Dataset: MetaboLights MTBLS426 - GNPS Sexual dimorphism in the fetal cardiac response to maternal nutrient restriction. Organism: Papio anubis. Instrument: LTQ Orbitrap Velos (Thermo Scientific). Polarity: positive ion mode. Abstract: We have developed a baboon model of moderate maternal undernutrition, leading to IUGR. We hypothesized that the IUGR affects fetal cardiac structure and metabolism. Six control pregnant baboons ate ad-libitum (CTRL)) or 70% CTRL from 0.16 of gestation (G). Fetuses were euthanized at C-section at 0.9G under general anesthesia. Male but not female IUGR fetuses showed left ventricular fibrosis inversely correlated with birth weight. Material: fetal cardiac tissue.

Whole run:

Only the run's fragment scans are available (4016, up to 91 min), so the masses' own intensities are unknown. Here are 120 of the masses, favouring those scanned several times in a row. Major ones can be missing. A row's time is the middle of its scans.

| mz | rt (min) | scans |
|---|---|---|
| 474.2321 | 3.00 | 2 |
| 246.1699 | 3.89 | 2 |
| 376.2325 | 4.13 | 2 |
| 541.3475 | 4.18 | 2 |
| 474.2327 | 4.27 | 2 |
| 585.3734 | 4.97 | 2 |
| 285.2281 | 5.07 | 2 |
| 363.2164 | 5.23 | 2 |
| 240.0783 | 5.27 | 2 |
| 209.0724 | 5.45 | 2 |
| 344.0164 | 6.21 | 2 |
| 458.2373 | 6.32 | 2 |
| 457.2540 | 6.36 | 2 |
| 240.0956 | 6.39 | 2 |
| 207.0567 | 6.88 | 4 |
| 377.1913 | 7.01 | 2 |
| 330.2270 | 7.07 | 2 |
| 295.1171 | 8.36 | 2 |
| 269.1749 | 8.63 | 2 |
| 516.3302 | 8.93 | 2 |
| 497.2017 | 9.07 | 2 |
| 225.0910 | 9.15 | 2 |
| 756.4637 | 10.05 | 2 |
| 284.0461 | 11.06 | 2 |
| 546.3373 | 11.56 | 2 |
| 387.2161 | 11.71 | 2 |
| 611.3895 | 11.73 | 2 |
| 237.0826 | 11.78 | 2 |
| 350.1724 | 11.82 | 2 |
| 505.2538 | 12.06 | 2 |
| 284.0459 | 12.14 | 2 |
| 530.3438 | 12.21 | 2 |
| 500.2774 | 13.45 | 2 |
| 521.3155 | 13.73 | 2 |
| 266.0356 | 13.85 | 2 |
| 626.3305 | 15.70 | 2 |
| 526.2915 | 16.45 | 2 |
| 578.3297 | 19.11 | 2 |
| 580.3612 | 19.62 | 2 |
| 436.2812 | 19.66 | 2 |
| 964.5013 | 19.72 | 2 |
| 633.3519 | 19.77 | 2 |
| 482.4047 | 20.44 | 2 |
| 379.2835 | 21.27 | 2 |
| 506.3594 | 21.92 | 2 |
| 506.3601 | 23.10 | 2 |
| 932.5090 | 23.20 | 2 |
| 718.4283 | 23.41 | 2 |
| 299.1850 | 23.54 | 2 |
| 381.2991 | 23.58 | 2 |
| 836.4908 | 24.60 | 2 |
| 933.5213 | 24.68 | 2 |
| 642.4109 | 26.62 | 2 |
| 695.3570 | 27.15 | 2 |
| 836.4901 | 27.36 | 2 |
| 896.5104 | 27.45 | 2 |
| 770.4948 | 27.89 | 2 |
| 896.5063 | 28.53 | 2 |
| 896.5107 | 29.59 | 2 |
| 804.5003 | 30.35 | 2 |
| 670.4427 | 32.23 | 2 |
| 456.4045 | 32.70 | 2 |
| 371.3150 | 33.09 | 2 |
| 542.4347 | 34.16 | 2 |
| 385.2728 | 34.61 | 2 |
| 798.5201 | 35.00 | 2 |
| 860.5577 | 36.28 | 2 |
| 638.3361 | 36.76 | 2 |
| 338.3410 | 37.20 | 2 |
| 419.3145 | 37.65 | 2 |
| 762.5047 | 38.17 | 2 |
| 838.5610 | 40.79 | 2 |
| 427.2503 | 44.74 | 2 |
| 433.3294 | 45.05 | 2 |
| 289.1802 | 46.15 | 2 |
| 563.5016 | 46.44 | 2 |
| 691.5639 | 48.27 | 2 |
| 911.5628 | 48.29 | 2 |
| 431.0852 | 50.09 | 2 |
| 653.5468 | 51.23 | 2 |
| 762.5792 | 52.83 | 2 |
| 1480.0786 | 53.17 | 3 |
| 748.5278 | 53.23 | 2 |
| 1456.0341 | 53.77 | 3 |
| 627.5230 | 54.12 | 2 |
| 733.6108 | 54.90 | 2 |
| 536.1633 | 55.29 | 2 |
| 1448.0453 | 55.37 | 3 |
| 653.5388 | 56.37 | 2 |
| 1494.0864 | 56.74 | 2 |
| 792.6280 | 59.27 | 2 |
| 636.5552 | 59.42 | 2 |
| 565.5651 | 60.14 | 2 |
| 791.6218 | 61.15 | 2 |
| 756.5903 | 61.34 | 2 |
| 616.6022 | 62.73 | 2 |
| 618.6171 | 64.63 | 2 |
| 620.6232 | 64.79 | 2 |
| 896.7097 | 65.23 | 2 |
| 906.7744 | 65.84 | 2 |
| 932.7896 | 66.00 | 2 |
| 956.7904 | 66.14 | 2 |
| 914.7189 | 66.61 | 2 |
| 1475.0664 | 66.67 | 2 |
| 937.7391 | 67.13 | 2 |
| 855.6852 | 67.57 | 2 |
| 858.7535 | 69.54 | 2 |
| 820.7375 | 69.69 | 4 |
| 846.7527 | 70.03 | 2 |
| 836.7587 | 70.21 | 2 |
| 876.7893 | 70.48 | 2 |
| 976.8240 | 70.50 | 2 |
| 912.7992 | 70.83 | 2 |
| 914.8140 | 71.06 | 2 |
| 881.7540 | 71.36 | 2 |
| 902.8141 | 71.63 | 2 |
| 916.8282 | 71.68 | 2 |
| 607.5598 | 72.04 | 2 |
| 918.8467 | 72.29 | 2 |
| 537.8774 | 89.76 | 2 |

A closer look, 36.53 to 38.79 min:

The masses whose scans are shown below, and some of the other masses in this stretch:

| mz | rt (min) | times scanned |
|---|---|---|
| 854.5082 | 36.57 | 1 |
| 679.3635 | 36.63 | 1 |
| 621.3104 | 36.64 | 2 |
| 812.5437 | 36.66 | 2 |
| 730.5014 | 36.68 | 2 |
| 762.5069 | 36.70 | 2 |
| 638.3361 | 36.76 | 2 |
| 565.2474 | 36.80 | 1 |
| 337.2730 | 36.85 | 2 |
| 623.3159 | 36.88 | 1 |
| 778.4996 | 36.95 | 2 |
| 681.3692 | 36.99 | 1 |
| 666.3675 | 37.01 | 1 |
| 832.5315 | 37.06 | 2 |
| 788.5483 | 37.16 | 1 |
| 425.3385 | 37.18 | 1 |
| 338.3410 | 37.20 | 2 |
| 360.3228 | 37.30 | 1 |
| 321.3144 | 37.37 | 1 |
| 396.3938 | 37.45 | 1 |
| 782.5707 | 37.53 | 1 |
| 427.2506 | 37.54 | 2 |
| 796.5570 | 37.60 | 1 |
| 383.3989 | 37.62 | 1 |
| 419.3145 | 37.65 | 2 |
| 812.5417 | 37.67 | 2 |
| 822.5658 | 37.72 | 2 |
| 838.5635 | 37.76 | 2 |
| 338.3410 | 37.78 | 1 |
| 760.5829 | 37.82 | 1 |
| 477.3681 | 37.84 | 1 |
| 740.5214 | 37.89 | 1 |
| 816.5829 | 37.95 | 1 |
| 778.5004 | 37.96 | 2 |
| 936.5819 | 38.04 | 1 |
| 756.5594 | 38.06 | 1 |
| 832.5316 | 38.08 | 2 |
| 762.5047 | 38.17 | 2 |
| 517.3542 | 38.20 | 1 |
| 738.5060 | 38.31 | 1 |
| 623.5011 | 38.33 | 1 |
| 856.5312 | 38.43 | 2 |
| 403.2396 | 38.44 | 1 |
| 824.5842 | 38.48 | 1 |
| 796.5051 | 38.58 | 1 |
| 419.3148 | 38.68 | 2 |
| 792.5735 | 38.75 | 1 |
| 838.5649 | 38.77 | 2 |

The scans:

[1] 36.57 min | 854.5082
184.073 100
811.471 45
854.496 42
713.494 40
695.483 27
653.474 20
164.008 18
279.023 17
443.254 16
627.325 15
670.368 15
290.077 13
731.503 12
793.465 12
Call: Mass differences fit C2H8NO4P to 713.494. Ion formula probably C43H78NNaO12P+. This ion alone may not settle the call.

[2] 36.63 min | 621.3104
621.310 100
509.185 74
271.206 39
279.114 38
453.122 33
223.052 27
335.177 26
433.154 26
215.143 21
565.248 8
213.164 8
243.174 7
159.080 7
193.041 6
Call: Fragments: 509.185 C25H35O7P2+, 453.122 C21H27O7P2+, 279.114 C15H20O3P+, 271.206 C19H27O+. C33H51O7P2+; most likely C33H50O7P2 as [M+H]+. No structure assigned. Class: Benzene and substituted derivatives.

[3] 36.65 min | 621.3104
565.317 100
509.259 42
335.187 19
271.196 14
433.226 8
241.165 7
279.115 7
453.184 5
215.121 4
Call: C33H51O7P2+; most likely C33H50O7P2 as [M+H]+. No structure assigned. Class: Benzene and substituted derivatives. This scan alone may not settle the call.
Ranked candidates for C33H50O7P2 [M+H]+:
  CC(C)(C)c1ccc(OP2OCC3(CO2)COP(=O)(Oc2ccc(C(C)(C)C)cc2C(C)(C)C)OC3)c(C(C)(C)C)c1 (29%)
  CC(C)(C)c1ccc(OP2(=O)OCC3(CO2)COP(=O)(c2ccc(C(C)(C)C)cc2C(C)(C)C)OC3)c(C(C)(C)C)c1 (in silico) (3%)
  none of these (68%)

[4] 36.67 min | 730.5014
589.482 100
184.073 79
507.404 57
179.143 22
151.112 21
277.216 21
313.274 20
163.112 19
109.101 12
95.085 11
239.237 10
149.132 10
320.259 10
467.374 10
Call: Mass differences fit C2H8NO4P to 589.482. Fragment formulas: 589.482 C37H65O5+, 507.404 C31H55O5+, 277.216 C18H29O2+, 184.073 C5H15NO4P+, 179.143 C12H19O+, 151.112 C10H15O+. Ion formula probably C39H73NO9P+. Class: Glycerophospholipids.

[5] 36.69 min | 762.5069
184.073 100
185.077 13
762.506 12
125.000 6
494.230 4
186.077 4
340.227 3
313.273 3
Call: Ion formula probably C41H74NNaO8P+. Class: Glycerophospholipids.

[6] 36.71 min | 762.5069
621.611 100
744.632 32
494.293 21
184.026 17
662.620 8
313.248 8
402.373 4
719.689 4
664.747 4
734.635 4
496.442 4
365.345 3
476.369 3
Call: Composition C43H73NO8P+; not identified further. This scan alone may not settle the call. Some main peaks are unassigned, so the spectrum may be mixed.

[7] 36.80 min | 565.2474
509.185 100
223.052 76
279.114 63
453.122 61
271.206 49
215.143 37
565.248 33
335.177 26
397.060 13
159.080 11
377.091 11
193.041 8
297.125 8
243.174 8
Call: Mass differences fit C4H8 to 509.185. Peaks explained: 509.185 C25H35O7P2+, 279.114 C15H20O3P+, 223.052 C11H12O3P+. Ion formula probably C29H43O7P2+.

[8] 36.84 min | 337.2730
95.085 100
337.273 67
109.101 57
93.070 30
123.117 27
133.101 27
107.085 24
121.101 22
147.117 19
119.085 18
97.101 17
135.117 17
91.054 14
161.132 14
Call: Assigned product ions: 133.101 C10H13+, 123.117 C9H15+, 109.101 C8H13+, 107.085 C8H11+, 95.085 C7H11+, 93.070 C7H9+. Likely the lipid MG 18:2 (C21H38O4, [M+H-H2O]+).

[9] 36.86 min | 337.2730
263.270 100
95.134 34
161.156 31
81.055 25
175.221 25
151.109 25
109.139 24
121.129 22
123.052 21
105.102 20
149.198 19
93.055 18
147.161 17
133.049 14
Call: Ion formula probably C21H37O3+. Some main peaks are unassigned, so the spectrum may be mixed.

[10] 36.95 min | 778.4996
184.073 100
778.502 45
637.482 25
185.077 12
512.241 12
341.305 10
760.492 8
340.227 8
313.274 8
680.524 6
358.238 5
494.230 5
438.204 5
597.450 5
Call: Mass differences fit C2H8NO4P to 637.482. Fragments: 760.492 C43H71NO8P+, 512.241 C25H39NO8P+, 341.305 C21H41O3+, 184.073 C5H15NO4P+. Ion formula probably C43H73NO9P+.

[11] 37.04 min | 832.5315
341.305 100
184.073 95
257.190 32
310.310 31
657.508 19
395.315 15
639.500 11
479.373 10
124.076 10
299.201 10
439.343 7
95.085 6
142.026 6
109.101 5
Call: Assigned product ions: 479.373 C29H51O5+, 395.315 C24H43O4+, 341.305 C21H41O3+, 310.310 C20H40NO+, 257.190 C18H25O+, 184.073 C5H15NO4P+. [M+H]+ of C43H78NO12P; a weak lead is CCCCCCCCCCCCCCCCCC(=O)OCC(COP(=O)(O)OCCN)OC(=O)CCCC=CCC1C2CC(OO2)C1C=CC(CCCCC)OO or something close to it.
Ranked candidates for C43H78NO12P [M+H]+:
  CCCCCCCCCCCCCCCCCC(=O)OCC(COP(=O)(O)OCCN)OC(=O)CCCC=CCC1C2CC(OO2)C1C=CC(CCCCC)OO (20%)
  CCC=CCC(O)C=CC1OC(O)CC(O)C1CC=CCCCC(=O)OC(COC(=O)CCCCCCCCCCCCCCCCC)COP(=O)(O)OCCN (6%)
  CCCCCCC=CCCCCCCCCCC(=O)OC(COC(=O)CCCC=CCC1C(O)CC(O)OC1C=CC(O)CCCCC)COP(=O)(O)OCCN (5%)
  none of these (69%)

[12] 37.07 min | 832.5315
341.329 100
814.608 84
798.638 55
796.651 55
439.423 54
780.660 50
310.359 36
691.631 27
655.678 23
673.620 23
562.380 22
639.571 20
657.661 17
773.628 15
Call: Ion formula probably C43H79NO12P+. This scan alone may not settle the call. Some main peaks are unassigned, so the spectrum may be mixed.

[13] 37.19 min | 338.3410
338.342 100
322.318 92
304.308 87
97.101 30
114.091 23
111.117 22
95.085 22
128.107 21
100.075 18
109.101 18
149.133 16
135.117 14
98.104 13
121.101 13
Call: Composition C22H44NO+; not identified further.

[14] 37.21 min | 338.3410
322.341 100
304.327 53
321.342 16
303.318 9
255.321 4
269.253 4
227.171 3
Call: Ion formula probably C22H44NO+. This scan alone may not settle the call. Some main peaks are unassigned, so the spectrum may be mixed.

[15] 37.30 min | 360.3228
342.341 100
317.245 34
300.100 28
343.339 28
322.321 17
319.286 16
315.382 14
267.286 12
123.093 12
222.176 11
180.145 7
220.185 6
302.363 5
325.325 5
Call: Ion formula probably C22H43NNaO+. This ion alone may not settle the call. Some main peaks are unassigned, so the spectrum may be mixed.

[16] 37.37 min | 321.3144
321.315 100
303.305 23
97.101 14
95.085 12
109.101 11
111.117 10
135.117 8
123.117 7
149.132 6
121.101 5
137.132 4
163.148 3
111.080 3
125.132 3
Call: Assigned ions: 303.305 C22H39+, 97.101 C7H13+, 95.085 C7H11+. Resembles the [M+H-H2O]+ spectrum of Lactobacillic acid (CCCCCCC1CC1CCCCCCCCCC(=O)O, m/z 279.2682); the precursor differs by +C3H6. Ion formula C22H41O+.

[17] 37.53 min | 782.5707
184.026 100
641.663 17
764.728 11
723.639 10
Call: Ion formula probably C44H81NO8P+. This scan alone may not settle the call. Some main peaks are unassigned, so the spectrum may be mixed.

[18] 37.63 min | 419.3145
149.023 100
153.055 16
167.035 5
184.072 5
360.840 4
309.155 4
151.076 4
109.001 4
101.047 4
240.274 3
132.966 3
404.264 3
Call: Fragment formulas: 153.055 C8H9O3+, 149.023 C8H5O3+. Composition C26H43O4+; not identified further. Class: Benzene and substituted derivatives.
Ranked candidates for C26H42O4 [M+H]+:
  Diisononyl phthalate, CC(C)CCCCCCOC(=O)c1ccccc1C(=O)OCCCCCCC(C)C (13%)
  CCCCC(C)COC(=O)c1ccccc1C(=O)OCCC(C)CC(C)CCCC (6%)
  Dinonyl phthalate, CCCCCCCCCOC(=O)c1ccccc1C(=O)OCCCCCCCCC (6%)
  Octyl decyl phthalate, CCCCCCCCCCOC(=O)c1ccccc1C(=O)OCCCCCCCC (6%)
  bis(2-ethylheptyl) benzene-1,2-dicarboxylate, CCCCCC(CC)COC(=O)c1ccccc1C(=O)OCC(CC)CCCCC (3%)
  none of these (66%)

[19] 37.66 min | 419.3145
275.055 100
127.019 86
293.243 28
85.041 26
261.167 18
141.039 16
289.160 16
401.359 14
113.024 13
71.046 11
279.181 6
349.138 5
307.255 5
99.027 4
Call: Composition C26H43O4+; not identified further. This scan alone may not settle the call. Some main peaks are unassigned, so the spectrum may be mixed.

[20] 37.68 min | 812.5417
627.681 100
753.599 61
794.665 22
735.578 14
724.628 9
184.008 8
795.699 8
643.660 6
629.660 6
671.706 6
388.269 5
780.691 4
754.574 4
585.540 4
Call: Ion formula probably C44H79NO10P+. Some main peaks are unassigned, so the spectrum may be mixed.

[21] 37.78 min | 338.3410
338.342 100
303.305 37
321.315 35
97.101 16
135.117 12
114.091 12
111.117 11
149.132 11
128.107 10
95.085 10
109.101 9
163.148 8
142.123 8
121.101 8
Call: The precursor loses H3N (ammonia) to 321.315. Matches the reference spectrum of FA 22:1 amide: C22H43NO, ion [M+H]+. Belongs to fatty acid amide.

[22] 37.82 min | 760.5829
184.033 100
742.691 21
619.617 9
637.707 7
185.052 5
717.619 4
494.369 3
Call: Ion formula probably C42H83NO8P+.

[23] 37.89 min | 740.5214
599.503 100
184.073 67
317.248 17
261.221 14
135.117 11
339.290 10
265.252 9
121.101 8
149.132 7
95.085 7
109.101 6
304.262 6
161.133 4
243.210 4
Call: Composition C41H75NO8P+; not identified further. Class: Glycerophospholipids.

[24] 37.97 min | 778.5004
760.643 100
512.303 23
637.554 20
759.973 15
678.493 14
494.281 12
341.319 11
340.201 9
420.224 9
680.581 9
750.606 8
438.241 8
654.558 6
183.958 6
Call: Ion formula probably C43H73NO9P+. This scan alone may not settle the call. Some main peaks are unassigned, so the spectrum may be mixed.

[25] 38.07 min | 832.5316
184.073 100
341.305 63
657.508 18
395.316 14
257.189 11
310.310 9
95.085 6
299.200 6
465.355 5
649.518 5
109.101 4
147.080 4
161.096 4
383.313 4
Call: Peaks explained: 395.316 C24H43O4+, 341.305 C21H41O3+, 257.189 C18H25O+, 184.073 C5H15NO4P+. [M+H]+ of C43H78NO12P; a weak lead is CCCCCCCCCCCCCCCCCC(=O)OCC(COP(=O)(O)OCCN)OC(=O)CCCC=CCC1C2CC(OO2)C1C=CC(CCCCC)OO or something close to it.
Ranked candidates for C43H78NO12P [M+H]+:
  CCCCCCCCCCCCCCCCCC(=O)OCC(COP(=O)(O)OCCN)OC(=O)CCCC=CCC1C2CC(OO2)C1C=CC(CCCCC)OO (11%)
  CCC=CCC(O)C=CC1OC(O)CC(O)C1CC=CCCCC(=O)OC(COC(=O)CCCCCCCCCCCCCCCCC)COP(=O)(O)OCCN (6%)
  CCCCCCC=CCCCCCCCCCC(=O)OC(COC(=O)CCCC=CCC1C(O)CC(O)OC1C=CC(O)CCCCC)COP(=O)(O)OCCN (5%)
  none of these (78%)

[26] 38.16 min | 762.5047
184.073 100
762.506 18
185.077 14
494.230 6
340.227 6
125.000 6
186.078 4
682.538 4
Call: Assigned product ions: 494.230 C25H37NO7P+, 340.227 C22H30NO2+, 184.073 C5H15NO4P+, 125.000 C2H6O4P+. Ion formula probably C43H73NO8P+. Class: Glycerophospholipids.

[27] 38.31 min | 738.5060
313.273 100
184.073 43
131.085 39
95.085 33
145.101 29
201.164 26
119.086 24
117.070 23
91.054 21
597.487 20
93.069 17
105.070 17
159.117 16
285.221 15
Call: Assigned ions: 313.273 C19H37O3+, 184.073 C5H15NO4P+, 131.085 C10H11+, 95.085 C7H11+. Composition C41H73NO8P+; not identified further. Class: Glycerophospholipids.

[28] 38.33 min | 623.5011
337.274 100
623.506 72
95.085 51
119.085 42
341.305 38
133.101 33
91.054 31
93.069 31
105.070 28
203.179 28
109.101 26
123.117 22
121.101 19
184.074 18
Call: Assigned product ions: 337.274 C21H37O3+, 119.085 C9H11+, 95.085 C7H11+. C41H67O4+; most likely C41H68O5 as [M+H-H2O]+. No structure assigned. Class: Glycerolipids.

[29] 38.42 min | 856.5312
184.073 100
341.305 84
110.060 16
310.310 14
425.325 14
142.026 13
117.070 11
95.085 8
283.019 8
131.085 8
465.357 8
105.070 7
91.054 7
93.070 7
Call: By mass alone: 131.085 C10H11+, 117.070 C9H9+, 105.070 C8H9+, 95.085 C7H11+, 91.054 C7H7+.

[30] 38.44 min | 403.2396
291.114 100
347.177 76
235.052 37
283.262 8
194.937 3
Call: Assigned product ions: 347.177 C20H28O3P+, 291.114 C16H20O3P+, 235.052 C12H12O3P+. C24H36O3P+; most likely C24H35O3P as [M+H]+. No structure assigned. Class: Benzene and substituted derivatives.
Ranked candidates for C24H35O3P [M+H]+:
  CC(C)(C)c1ccc(OP(O)Oc2ccc(C(C)(C)C)cc2C(C)(C)C)cc1 (12%)
  CC(C)(C)c1ccc(OP(O)Oc2ccccc2C(C)(C)C)c(C(C)(C)C)c1 (9%)
  CCCCOP(Oc1ccc(C(C)(C)C)cc1)Oc1ccc(C(C)(C)C)cc1 (in silico) (4%)
  none of these (75%)

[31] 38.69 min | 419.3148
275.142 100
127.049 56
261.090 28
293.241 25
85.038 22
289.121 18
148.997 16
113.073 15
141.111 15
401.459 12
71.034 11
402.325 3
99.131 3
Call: Composition C26H43O4+; not identified further. This scan alone may not settle the call. Some main peaks are unassigned, so the spectrum may be mixed.

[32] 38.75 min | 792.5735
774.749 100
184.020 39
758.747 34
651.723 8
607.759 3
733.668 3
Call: Ion formula probably C42H83NO10P+. Some main peaks are unassigned, so the spectrum may be mixed.

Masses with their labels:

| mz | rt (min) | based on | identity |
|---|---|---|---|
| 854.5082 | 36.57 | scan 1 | tentatively C43H78NNaO12P+ |
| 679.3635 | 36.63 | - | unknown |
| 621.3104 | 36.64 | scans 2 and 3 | probably C33H50O7P2 [M+H]+ |
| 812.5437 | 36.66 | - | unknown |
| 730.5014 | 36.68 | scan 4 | tentatively C39H73NO9P+ |
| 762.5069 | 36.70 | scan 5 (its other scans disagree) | tentatively C41H74NNaO8P+ |
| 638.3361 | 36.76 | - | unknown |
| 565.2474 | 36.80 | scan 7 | tentatively C29H43O7P2+ |
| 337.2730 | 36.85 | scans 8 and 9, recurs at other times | likely MG 18:2, C21H38O4 [M+H-H2O]+ (perhaps background, or a peak's tail) |
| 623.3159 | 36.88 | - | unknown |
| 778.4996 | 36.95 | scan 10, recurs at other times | tentatively C43H73NO9P+ (perhaps background, or a peak's tail) |
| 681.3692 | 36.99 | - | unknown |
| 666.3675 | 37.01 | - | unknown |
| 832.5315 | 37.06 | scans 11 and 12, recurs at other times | tentatively CCCCCCCCCCCCCCCCCC(=O)OCC(COP(=O)(O)OCCN)OC(=O)CCCC=CCC1C2CC(OO2)C1C=CC(CCCCC)OO or an isomer, C43H78NO12P [M+H]+ (perhaps background, or a peak's tail) |
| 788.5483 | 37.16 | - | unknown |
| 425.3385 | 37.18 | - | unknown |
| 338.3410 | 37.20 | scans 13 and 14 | C22H44NO+ |
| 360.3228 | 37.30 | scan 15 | tentatively C22H43NNaO+ (the spectrum may be mixed) |
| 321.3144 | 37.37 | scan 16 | C22H41O+ |
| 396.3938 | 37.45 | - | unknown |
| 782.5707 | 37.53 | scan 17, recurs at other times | tentatively C44H81NO8P+ (the spectrum may be mixed) (perhaps background, or a peak's tail) |
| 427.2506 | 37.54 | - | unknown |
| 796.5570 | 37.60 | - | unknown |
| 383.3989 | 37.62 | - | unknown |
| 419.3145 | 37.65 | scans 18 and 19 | C26H43O4+ |
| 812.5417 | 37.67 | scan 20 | tentatively C44H79NO10P+ (the spectrum may be mixed) |
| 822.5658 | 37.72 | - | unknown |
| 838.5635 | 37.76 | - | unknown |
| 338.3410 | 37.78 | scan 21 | putatively FA 22:1 amide, C22H43NO [M+H]+, usually a lab contaminant |
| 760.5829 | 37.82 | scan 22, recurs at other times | tentatively C42H83NO8P+ (perhaps background, or a peak's tail) |
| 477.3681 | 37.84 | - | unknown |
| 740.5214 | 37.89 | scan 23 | C41H75NO8P+ |
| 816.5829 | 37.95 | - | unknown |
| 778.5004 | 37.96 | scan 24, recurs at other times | tentatively C43H73NO9P+ (the spectrum may be mixed) (perhaps background, or a peak's tail) |
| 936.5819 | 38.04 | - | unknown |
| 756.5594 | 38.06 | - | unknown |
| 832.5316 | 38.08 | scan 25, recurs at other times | tentatively CCCCCCCCCCCCCCCCCC(=O)OCC(COP(=O)(O)OCCN)OC(=O)CCCC=CCC1C2CC(OO2)C1C=CC(CCCCC)OO or an isomer, C43H78NO12P [M+H]+ (perhaps background, or a peak's tail) |
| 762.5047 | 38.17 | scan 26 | tentatively C43H73NO8P+ |
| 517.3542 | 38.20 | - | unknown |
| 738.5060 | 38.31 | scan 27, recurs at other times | C41H73NO8P+ (perhaps background, or a peak's tail) |
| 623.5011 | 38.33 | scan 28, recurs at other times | probably C41H68O5 [M+H-H2O]+ (perhaps background, or a peak's tail) |
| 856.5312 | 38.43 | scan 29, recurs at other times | unknown (perhaps background, or a peak's tail) |
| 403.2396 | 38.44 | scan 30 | probably C24H35O3P [M+H]+ |
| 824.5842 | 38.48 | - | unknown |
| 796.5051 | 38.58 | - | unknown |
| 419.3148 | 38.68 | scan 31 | probably C26H43O4+ (the spectrum may be mixed) |
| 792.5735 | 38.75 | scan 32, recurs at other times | tentatively C42H83NO10P+ (the spectrum may be mixed) (perhaps background, or a peak's tail) |
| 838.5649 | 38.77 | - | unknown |